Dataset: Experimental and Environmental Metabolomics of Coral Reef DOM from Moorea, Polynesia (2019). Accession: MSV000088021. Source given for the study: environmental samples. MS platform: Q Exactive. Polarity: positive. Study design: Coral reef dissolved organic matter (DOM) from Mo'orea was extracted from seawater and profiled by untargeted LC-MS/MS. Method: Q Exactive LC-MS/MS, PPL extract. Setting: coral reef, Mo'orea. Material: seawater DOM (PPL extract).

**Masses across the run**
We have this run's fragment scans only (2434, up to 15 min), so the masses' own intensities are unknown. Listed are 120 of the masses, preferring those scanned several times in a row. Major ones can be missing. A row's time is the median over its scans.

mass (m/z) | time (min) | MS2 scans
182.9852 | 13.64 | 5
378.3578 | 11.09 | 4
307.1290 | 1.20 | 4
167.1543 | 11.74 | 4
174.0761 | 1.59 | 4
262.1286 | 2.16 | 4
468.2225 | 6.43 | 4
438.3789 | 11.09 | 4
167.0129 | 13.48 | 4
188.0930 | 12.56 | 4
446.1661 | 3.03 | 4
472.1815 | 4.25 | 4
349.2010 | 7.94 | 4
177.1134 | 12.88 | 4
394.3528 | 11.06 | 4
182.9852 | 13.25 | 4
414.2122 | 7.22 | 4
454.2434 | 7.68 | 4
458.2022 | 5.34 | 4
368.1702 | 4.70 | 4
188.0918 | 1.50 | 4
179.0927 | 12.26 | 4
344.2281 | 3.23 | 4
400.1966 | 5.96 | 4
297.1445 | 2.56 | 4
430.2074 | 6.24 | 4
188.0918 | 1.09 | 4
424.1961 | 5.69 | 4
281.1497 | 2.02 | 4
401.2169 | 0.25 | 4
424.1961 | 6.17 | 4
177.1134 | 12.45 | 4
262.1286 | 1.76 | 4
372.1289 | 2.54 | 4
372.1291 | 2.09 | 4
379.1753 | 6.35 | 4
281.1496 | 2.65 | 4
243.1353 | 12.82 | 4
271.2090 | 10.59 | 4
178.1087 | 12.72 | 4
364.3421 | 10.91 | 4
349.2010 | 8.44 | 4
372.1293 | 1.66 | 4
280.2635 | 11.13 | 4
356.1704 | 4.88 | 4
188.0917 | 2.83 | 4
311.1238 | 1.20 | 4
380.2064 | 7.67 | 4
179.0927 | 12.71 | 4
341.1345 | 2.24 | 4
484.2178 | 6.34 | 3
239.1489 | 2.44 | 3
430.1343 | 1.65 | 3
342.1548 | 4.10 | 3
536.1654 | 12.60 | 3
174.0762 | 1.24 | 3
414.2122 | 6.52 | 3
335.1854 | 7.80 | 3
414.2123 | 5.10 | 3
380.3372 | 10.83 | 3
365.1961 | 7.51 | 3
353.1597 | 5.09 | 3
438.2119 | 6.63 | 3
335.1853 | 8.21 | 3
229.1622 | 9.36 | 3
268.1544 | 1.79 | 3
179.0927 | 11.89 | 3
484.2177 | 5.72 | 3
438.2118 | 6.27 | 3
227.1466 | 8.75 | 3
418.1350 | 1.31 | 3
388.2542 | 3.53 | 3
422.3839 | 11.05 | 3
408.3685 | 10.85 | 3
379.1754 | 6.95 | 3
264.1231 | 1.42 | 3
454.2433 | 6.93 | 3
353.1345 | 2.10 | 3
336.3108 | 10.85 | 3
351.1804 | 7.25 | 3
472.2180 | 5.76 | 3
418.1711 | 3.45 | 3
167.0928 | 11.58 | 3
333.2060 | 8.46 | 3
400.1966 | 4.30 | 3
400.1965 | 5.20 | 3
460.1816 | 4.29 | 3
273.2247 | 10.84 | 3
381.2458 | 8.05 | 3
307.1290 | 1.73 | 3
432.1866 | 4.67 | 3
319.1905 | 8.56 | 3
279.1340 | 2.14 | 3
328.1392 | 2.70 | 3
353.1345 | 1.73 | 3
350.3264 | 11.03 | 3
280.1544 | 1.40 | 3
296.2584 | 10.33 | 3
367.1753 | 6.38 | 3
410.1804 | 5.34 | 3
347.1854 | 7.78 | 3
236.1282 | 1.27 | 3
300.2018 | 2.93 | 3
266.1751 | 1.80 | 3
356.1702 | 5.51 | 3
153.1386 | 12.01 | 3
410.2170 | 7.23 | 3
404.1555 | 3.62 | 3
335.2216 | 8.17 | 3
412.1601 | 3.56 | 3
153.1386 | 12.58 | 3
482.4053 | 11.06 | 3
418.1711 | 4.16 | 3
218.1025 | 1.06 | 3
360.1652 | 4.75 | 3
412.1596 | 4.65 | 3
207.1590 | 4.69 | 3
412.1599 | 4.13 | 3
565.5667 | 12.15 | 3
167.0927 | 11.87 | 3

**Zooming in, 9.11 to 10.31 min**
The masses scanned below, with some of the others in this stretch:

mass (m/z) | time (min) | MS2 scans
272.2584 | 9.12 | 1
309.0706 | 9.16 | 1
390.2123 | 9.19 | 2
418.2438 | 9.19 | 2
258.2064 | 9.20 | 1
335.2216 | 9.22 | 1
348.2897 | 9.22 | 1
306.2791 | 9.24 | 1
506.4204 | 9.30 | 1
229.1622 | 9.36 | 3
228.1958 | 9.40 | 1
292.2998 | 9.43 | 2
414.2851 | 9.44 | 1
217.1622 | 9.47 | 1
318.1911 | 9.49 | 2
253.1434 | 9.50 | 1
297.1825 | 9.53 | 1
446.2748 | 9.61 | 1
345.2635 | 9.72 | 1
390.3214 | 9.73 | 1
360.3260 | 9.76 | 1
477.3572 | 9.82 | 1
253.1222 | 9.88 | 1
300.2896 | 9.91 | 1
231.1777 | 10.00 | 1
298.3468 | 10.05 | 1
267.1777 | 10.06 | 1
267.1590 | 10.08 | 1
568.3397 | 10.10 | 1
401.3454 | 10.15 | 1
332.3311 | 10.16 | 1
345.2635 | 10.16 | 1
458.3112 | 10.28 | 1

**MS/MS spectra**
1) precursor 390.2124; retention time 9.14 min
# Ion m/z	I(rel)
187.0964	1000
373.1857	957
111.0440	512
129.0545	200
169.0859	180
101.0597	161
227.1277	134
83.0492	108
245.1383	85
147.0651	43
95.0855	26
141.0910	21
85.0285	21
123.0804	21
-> Composition C18H32NO8+; not identified further. Class: Carboxylic acids and derivatives.
Assigned peaks:
- m/z 373.1857 C18H29O8+ loss of NH3
- m/z 245.1383 C12H21O5+
- m/z 227.1277 C12H19O4+
- m/z 187.0964 C9H15O4+
- m/z 169.0859 C9H13O3+
- m/z 147.0651 C6H11O4+
- m/z 129.0545 C6H9O3+
- m/z 111.0440 C6H7O2+
- m/z 101.0597 C5H9O2+
- m/z 83.0492 C5H7O+

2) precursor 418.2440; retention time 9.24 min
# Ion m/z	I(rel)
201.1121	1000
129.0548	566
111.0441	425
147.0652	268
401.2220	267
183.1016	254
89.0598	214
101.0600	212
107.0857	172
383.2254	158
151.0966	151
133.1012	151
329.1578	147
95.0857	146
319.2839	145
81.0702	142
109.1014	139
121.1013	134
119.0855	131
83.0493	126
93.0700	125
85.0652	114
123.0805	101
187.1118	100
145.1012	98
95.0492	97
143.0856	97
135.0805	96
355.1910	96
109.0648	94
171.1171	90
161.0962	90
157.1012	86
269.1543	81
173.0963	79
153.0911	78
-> Composition C20H36NO8+; not identified further.
Assigned peaks:
- m/z 269.1543 C18H21O2+
- m/z 201.1121 C10H17O4+
- m/z 187.1118 C13H15O+
- m/z 183.1016 C10H15O3+
- m/z 173.0963 C12H13O+
- m/z 171.1171 C13H15+
- m/z 161.0962 C11H13O+
- m/z 157.1012 C12H13+
- m/z 153.0911 C9H13O2+
- m/z 151.0966 C6H15O4+
- m/z 147.0652 C6H11O4+
- m/z 145.1012 C11H13+
- m/z 143.0856 C11H11+
- m/z 135.0805 C9H11O+
- m/z 133.1012 C10H13+
- m/z 129.0548 C6H9O3+
- m/z 123.0805 C8H11O+
- m/z 121.1013 C9H13+
- m/z 119.0855 C9H11+
- m/z 111.0441 C6H7O2+
- m/z 109.1014 C8H13+
- m/z 109.0648 C7H9O+
- m/z 107.0857 C8H11+
- m/z 101.0600 C5H9O2+
- m/z 95.0857 C7H11+
- m/z 95.0492 C6H7O+
- m/z 93.0700 C7H9+
- m/z 89.0598 C4H9O2+
- m/z 85.0652 C5H9O+
- m/z 83.0493 C5H7O+
- m/z 81.0702 C6H9+

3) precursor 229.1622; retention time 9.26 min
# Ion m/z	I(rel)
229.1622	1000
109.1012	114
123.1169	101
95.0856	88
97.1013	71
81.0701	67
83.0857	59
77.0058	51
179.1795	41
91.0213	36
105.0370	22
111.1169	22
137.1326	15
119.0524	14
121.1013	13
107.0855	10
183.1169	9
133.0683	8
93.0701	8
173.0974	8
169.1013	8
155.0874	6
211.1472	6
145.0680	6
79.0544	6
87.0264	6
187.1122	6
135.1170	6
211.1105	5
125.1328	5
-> Ion C13H25OS+, likely [M+H]+ of C13H24OS; structure open.
Assigned peaks:
- m/z 229.1622 C13H25OS+ precursor
- m/z 179.1795 C13H23+ loss of H2OS
- m/z 145.0680 C7H13OS+ loss of C6H12
- m/z 137.1326 C10H17+ loss of C3H8OS
- m/z 135.1170 C10H15+
- m/z 133.0683 C6H13OS+ loss of C7H12
- m/z 125.1328 C9H17+
- m/z 123.1169 C9H15+
- m/z 121.1013 C9H13+
- m/z 119.0524 C5H11OS+
- m/z 111.1169 C8H15+
- m/z 109.1012 C8H13+
- m/z 107.0855 C8H11+
- m/z 105.0370 C4H9OS+
- m/z 97.1013 C7H13+
- m/z 95.0856 C7H11+
- m/z 93.0701 C7H9+
- m/z 91.0213 C3H7OS+
- m/z 87.0264 C4H7S+
- m/z 83.0857 C6H11+
- m/z 81.0701 C6H9+
- m/z 79.0544 C6H7+
- m/z 77.0058 C2H5OS+

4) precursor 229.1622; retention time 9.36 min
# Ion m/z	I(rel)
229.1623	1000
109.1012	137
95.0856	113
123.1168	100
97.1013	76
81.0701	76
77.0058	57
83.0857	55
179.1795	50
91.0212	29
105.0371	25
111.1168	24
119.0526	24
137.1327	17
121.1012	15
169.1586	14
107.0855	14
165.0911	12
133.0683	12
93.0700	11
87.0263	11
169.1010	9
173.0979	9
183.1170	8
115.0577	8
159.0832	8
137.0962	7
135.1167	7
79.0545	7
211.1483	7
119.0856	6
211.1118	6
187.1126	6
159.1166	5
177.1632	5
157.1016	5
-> Ion C13H25OS+, likely [M+H]+ of C13H24OS; structure open.
Assigned peaks:
- m/z 229.1623 C13H25OS+ precursor
- m/z 179.1795 C13H23+ loss of H2OS
- m/z 169.1586 C11H21O+ loss of C2H4S
- m/z 159.0832 C8H15OS+ loss of C5H10
- m/z 137.1327 C10H17+ loss of C3H8OS
- m/z 137.0962 C9H13O+
- m/z 135.1167 C10H15+
- m/z 133.0683 C6H13OS+ loss of C7H12
- m/z 123.1168 C9H15+
- m/z 121.1012 C9H13+
- m/z 119.0856 C9H11+
- m/z 119.0526 C5H11OS+
- m/z 115.0577 C6H11S+
- m/z 111.1168 C8H15+
- m/z 109.1012 C8H13+
- m/z 107.0855 C8H11+
- m/z 105.0371 C4H9OS+
- m/z 97.1013 C7H13+
- m/z 95.0856 C7H11+
- m/z 93.0700 C7H9+
- m/z 91.0212 C3H7OS+
- m/z 87.0263 C4H7S+
- m/z 83.0857 C6H11+
- m/z 81.0701 C6H9+
- m/z 79.0545 C6H7+
- m/z 77.0058 C2H5OS+

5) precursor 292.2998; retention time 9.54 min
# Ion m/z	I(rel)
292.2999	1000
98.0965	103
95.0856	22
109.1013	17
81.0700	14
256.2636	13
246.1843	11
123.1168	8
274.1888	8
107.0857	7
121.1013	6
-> Composition C20H38N+; not identified further.
Assigned peaks:
- m/z 292.2999 C20H38N+ precursor
- m/z 123.1168 C9H15+
- m/z 121.1013 C9H13+
- m/z 109.1013 C8H13+
- m/z 107.0857 C8H11+
- m/z 98.0965 C6H12N+
- m/z 95.0856 C7H11+
- m/z 81.0700 C6H9+

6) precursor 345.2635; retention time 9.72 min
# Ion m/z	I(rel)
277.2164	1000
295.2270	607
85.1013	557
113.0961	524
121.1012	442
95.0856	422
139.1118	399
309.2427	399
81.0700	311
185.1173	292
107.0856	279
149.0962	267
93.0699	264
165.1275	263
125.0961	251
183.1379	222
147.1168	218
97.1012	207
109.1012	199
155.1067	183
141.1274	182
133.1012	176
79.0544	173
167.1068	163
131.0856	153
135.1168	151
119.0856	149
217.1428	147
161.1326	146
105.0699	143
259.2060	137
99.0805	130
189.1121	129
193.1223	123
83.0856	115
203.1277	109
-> A weak lead: FA 18:1;O3 methyl ester, C19H36O5, [M+H]+.
Assigned peaks:
- m/z 309.2427 C19H33O3+ loss of 2 H2O
- m/z 295.2270 C18H31O3+
- m/z 277.2164 C18H29O2+
- m/z 259.2060 C18H27O+
- m/z 217.1428 C11H21O4+
- m/z 203.1277 C10H19O4+
- m/z 189.1121 C9H17O4+
- m/z 185.1173 C10H17O3+
- m/z 183.1379 C11H19O2+
- m/z 167.1068 C10H15O2+
- m/z 165.1275 C11H17O+
- m/z 161.1326 C12H17+
- m/z 155.1067 C9H15O2+
- m/z 149.0962 C10H13O+
- m/z 147.1168 C11H15+
- m/z 141.1274 C9H17O+
- m/z 139.1118 C9H15O+
- m/z 135.1168 C10H15+
- m/z 133.1012 C10H13+
- m/z 131.0856 C10H11+
- m/z 125.0961 C8H13O+
- m/z 121.1012 C9H13+
- m/z 119.0856 C9H11+
- m/z 113.0961 C7H13O+
- m/z 109.1012 C8H13+
- m/z 107.0856 C8H11+
- m/z 105.0699 C8H9+
- m/z 99.0805 C6H11O+
- m/z 97.1012 C7H13+
- m/z 95.0856 C7H11+
- m/z 93.0699 C7H9+
- m/z 85.1013 C6H13+
- m/z 83.0856 C6H11+
- m/z 81.0700 C6H9+
- m/z 79.0544 C6H7+

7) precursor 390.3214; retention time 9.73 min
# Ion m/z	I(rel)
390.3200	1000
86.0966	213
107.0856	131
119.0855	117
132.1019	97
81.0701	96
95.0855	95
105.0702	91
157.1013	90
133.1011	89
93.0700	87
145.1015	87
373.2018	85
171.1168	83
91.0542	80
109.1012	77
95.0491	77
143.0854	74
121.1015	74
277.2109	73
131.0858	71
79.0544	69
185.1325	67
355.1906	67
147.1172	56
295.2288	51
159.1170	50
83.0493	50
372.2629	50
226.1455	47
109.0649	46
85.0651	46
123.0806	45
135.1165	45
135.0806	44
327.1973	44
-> Ion formula probably C21H44NO5+.
Assigned peaks:
- m/z 390.3200 C21H44NO5+ precursor
- m/z 185.1325 C14H17+
- m/z 171.1168 C13H15+
- m/z 159.1170 C12H15+
- m/z 157.1013 C12H13+
- m/z 147.1172 C11H15+
- m/z 145.1015 C11H13+
- m/z 143.0854 C11H11+
- m/z 135.1165 C10H15+
- m/z 135.0806 C9H11O+
- m/z 133.1011 C10H13+
- m/z 132.1019 C6H14NO2+
- m/z 131.0858 C10H11+
- m/z 123.0806 C8H11O+
- m/z 121.1015 C9H13+
- m/z 119.0855 C9H11+
- m/z 109.1012 C8H13+
- m/z 109.0649 C7H9O+
- m/z 107.0856 C8H11+
- m/z 105.0702 C8H9+
- m/z 95.0855 C7H11+
- m/z 95.0491 C6H7O+
- m/z 93.0700 C7H9+
- m/z 91.0542 C7H7+
- m/z 86.0966 C5H12N+
- m/z 85.0651 C5H9O+
- m/z 83.0493 C5H7O+
- m/z 81.0701 C6H9+
- m/z 79.0544 C6H7+

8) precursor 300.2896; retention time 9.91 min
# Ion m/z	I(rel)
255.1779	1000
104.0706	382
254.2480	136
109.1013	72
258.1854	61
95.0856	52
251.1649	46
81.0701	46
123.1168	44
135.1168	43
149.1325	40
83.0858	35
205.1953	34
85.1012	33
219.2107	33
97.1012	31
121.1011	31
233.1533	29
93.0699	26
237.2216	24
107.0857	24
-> Composition C18H38NO2+; not identified further. A better scan would help confirm this.

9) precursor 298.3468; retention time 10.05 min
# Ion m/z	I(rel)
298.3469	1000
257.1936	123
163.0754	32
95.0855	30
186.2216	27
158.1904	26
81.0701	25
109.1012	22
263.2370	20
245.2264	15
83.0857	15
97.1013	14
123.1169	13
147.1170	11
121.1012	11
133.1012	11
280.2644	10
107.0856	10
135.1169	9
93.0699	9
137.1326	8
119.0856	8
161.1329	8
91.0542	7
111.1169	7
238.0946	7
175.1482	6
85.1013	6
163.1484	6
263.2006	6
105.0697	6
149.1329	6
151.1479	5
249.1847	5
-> Composition C20H44N+; not identified further. A better scan would help confirm this.

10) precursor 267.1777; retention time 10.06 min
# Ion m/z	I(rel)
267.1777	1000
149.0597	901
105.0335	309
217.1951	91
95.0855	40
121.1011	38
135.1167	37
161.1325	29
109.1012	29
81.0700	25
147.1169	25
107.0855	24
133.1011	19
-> Ion formula probably C16H27OS+. A better scan would help confirm this.

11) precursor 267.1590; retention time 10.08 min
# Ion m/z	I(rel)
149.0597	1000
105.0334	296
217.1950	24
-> Tentatively 2-(2-butoxyethoxy)ethyl benzoate, CCCCOCCOCCOC(=O)c1ccccc1 (C15H22O4, [M+H]+). Class: Benzene and substituted derivatives.
Chance of each structure for C15H22O4 [M+H]+:
- 70% 2-(2-butoxyethoxy)ethyl benzoate, CCCCOCCOCCOC(=O)c1ccccc1
- 30% none of these
Assigned peaks:
- m/z 149.0597 C9H9O2+
- m/z 105.0334 C7H5O+

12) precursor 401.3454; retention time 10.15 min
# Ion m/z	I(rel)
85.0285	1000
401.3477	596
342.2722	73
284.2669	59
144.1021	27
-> Composition C23H46NO4+; not identified further. What was isolated is the M+1 isotope of that ion.

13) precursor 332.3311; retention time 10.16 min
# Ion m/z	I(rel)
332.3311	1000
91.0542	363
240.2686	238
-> Benzyl-dimethyl-tetradecylammonium, CCCCCCCCCCCCCC[N+](C)(C)Cc1ccccc1 or a close isomer (C23H42N, [M]+). Class: Benzene and substituted derivatives.
Assigned peaks:
- m/z 332.3311 C23H42N+ precursor
- m/z 240.2686 C16H34N+ loss of C7H8
- m/z 91.0542 C7H7+

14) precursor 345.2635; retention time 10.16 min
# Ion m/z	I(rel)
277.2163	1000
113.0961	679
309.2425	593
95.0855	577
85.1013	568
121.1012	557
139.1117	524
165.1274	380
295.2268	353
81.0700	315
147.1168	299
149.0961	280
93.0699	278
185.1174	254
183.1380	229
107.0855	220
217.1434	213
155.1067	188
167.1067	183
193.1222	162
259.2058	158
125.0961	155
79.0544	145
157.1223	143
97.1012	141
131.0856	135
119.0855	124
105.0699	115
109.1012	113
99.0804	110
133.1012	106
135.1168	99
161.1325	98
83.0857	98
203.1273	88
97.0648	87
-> A weak lead: FA 18:1;O3 methyl ester, C19H36O5, [M+H]+.
Assigned peaks:
- m/z 309.2425 C19H33O3+ loss of 2 H2O
- m/z 295.2268 C18H31O3+
- m/z 277.2163 C18H29O2+
- m/z 259.2058 C18H27O+
- m/z 217.1434 C11H21O4+
- m/z 203.1273 C10H19O4+
- m/z 185.1174 C10H17O3+
- m/z 183.1380 C11H19O2+
- m/z 167.1067 C10H15O2+
- m/z 165.1274 C11H17O+
- m/z 161.1325 C12H17+
- m/z 157.1223 C9H17O2+
- m/z 155.1067 C9H15O2+
- m/z 149.0961 C10H13O+
- m/z 147.1168 C11H15+
- m/z 139.1117 C9H15O+
- m/z 135.1168 C10H15+
- m/z 133.1012 C10H13+
- m/z 131.0856 C10H11+
- m/z 125.0961 C8H13O+
- m/z 121.1012 C9H13+
- m/z 119.0855 C9H11+
- m/z 113.0961 C7H13O+
- m/z 109.1012 C8H13+
- m/z 107.0855 C8H11+
- m/z 105.0699 C8H9+
- m/z 99.0804 C6H11O+
- m/z 97.1012 C7H13+
- m/z 97.0648 C6H9O+
- m/z 95.0855 C7H11+
- m/z 93.0699 C7H9+
- m/z 85.1013 C6H13+
- m/z 83.0857 C6H11+
- m/z 81.0700 C6H9+
- m/z 79.0544 C6H7+

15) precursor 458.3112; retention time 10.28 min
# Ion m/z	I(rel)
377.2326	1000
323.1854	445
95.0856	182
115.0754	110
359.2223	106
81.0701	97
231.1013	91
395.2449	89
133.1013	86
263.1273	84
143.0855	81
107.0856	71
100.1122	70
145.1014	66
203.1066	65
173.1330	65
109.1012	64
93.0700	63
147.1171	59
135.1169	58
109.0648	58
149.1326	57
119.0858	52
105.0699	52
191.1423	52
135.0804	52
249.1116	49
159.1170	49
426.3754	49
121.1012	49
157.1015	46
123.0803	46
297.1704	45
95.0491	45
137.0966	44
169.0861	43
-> Ion formula probably C24H44NO7+.
Assigned peaks:
- m/z 377.2326 C22H33O5+
- m/z 359.2223 C22H31O4+
- m/z 297.1704 C16H25O5+
- m/z 249.1116 C14H17O4+
- m/z 231.1013 C14H15O3+
- m/z 203.1066 C13H15O2+
- m/z 191.1423 C13H19O+
- m/z 173.1330 C13H17+
- m/z 169.0861 C9H13O3+
- m/z 159.1170 C12H15+
- m/z 157.1015 C12H13+
- m/z 149.1326 C11H17+
- m/z 147.1171 C11H15+
- m/z 145.1014 C11H13+
- m/z 143.0855 C11H11+
- m/z 137.0966 C9H13O+
- m/z 135.1169 C10H15+
- m/z 135.0804 C9H11O+
- m/z 133.1013 C10H13+
- m/z 123.0803 C8H11O+
- m/z 121.1012 C9H13+
- m/z 119.0858 C9H11+
- m/z 115.0754 C6H11O2+
- m/z 109.1012 C8H13+
- m/z 109.0648 C7H9O+
- m/z 107.0856 C8H11+
- m/z 105.0699 C8H9+
- m/z 100.1122 C6H14N+
- m/z 95.0856 C7H11+
- m/z 95.0491 C6H7O+
- m/z 93.0700 C7H9+
- m/z 81.0701 C6H9+

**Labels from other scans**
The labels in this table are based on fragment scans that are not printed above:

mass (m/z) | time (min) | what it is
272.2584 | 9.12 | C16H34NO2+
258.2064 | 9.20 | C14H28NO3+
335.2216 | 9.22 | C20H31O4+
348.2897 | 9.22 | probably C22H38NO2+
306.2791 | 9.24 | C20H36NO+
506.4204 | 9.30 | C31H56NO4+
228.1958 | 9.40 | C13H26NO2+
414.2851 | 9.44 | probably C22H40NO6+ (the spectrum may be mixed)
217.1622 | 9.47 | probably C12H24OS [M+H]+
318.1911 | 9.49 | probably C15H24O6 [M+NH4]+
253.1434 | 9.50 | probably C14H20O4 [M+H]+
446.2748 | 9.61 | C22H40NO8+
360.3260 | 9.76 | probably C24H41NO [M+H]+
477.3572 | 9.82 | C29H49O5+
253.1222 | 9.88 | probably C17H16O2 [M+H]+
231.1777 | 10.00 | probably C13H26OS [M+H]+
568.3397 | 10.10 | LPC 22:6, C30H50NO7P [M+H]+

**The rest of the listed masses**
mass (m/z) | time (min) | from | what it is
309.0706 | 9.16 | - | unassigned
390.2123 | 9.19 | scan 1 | C18H32NO8+
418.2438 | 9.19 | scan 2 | C20H36NO8+
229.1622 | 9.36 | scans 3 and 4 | probably C13H24OS [M+H]+
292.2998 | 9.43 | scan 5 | C20H38N+
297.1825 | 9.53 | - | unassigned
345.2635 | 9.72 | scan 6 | tentatively FA 18:1;O3 methyl ester, C19H36O5 [M+H]+
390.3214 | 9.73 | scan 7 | tentatively C21H44NO5+
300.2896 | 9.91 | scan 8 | probably C18H38NO2+
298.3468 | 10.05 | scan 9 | probably C20H44N+
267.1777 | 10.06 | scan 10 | tentatively C16H27OS+
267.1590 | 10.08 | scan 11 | tentatively 2-(2-butoxyethoxy)ethyl benzoate, C15H22O4 [M+H]+, usually a lab contaminant
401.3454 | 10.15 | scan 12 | perhaps an isotope peak of C23H46NO4+
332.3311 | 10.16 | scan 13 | Benzyl-dimethyl-tetradecylammonium or an isomer, C23H42N [M]+, usually a lab contaminant
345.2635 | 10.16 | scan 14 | tentatively FA 18:1;O3 methyl ester, C19H36O5 [M+H]+
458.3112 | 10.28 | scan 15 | tentatively C24H44NO7+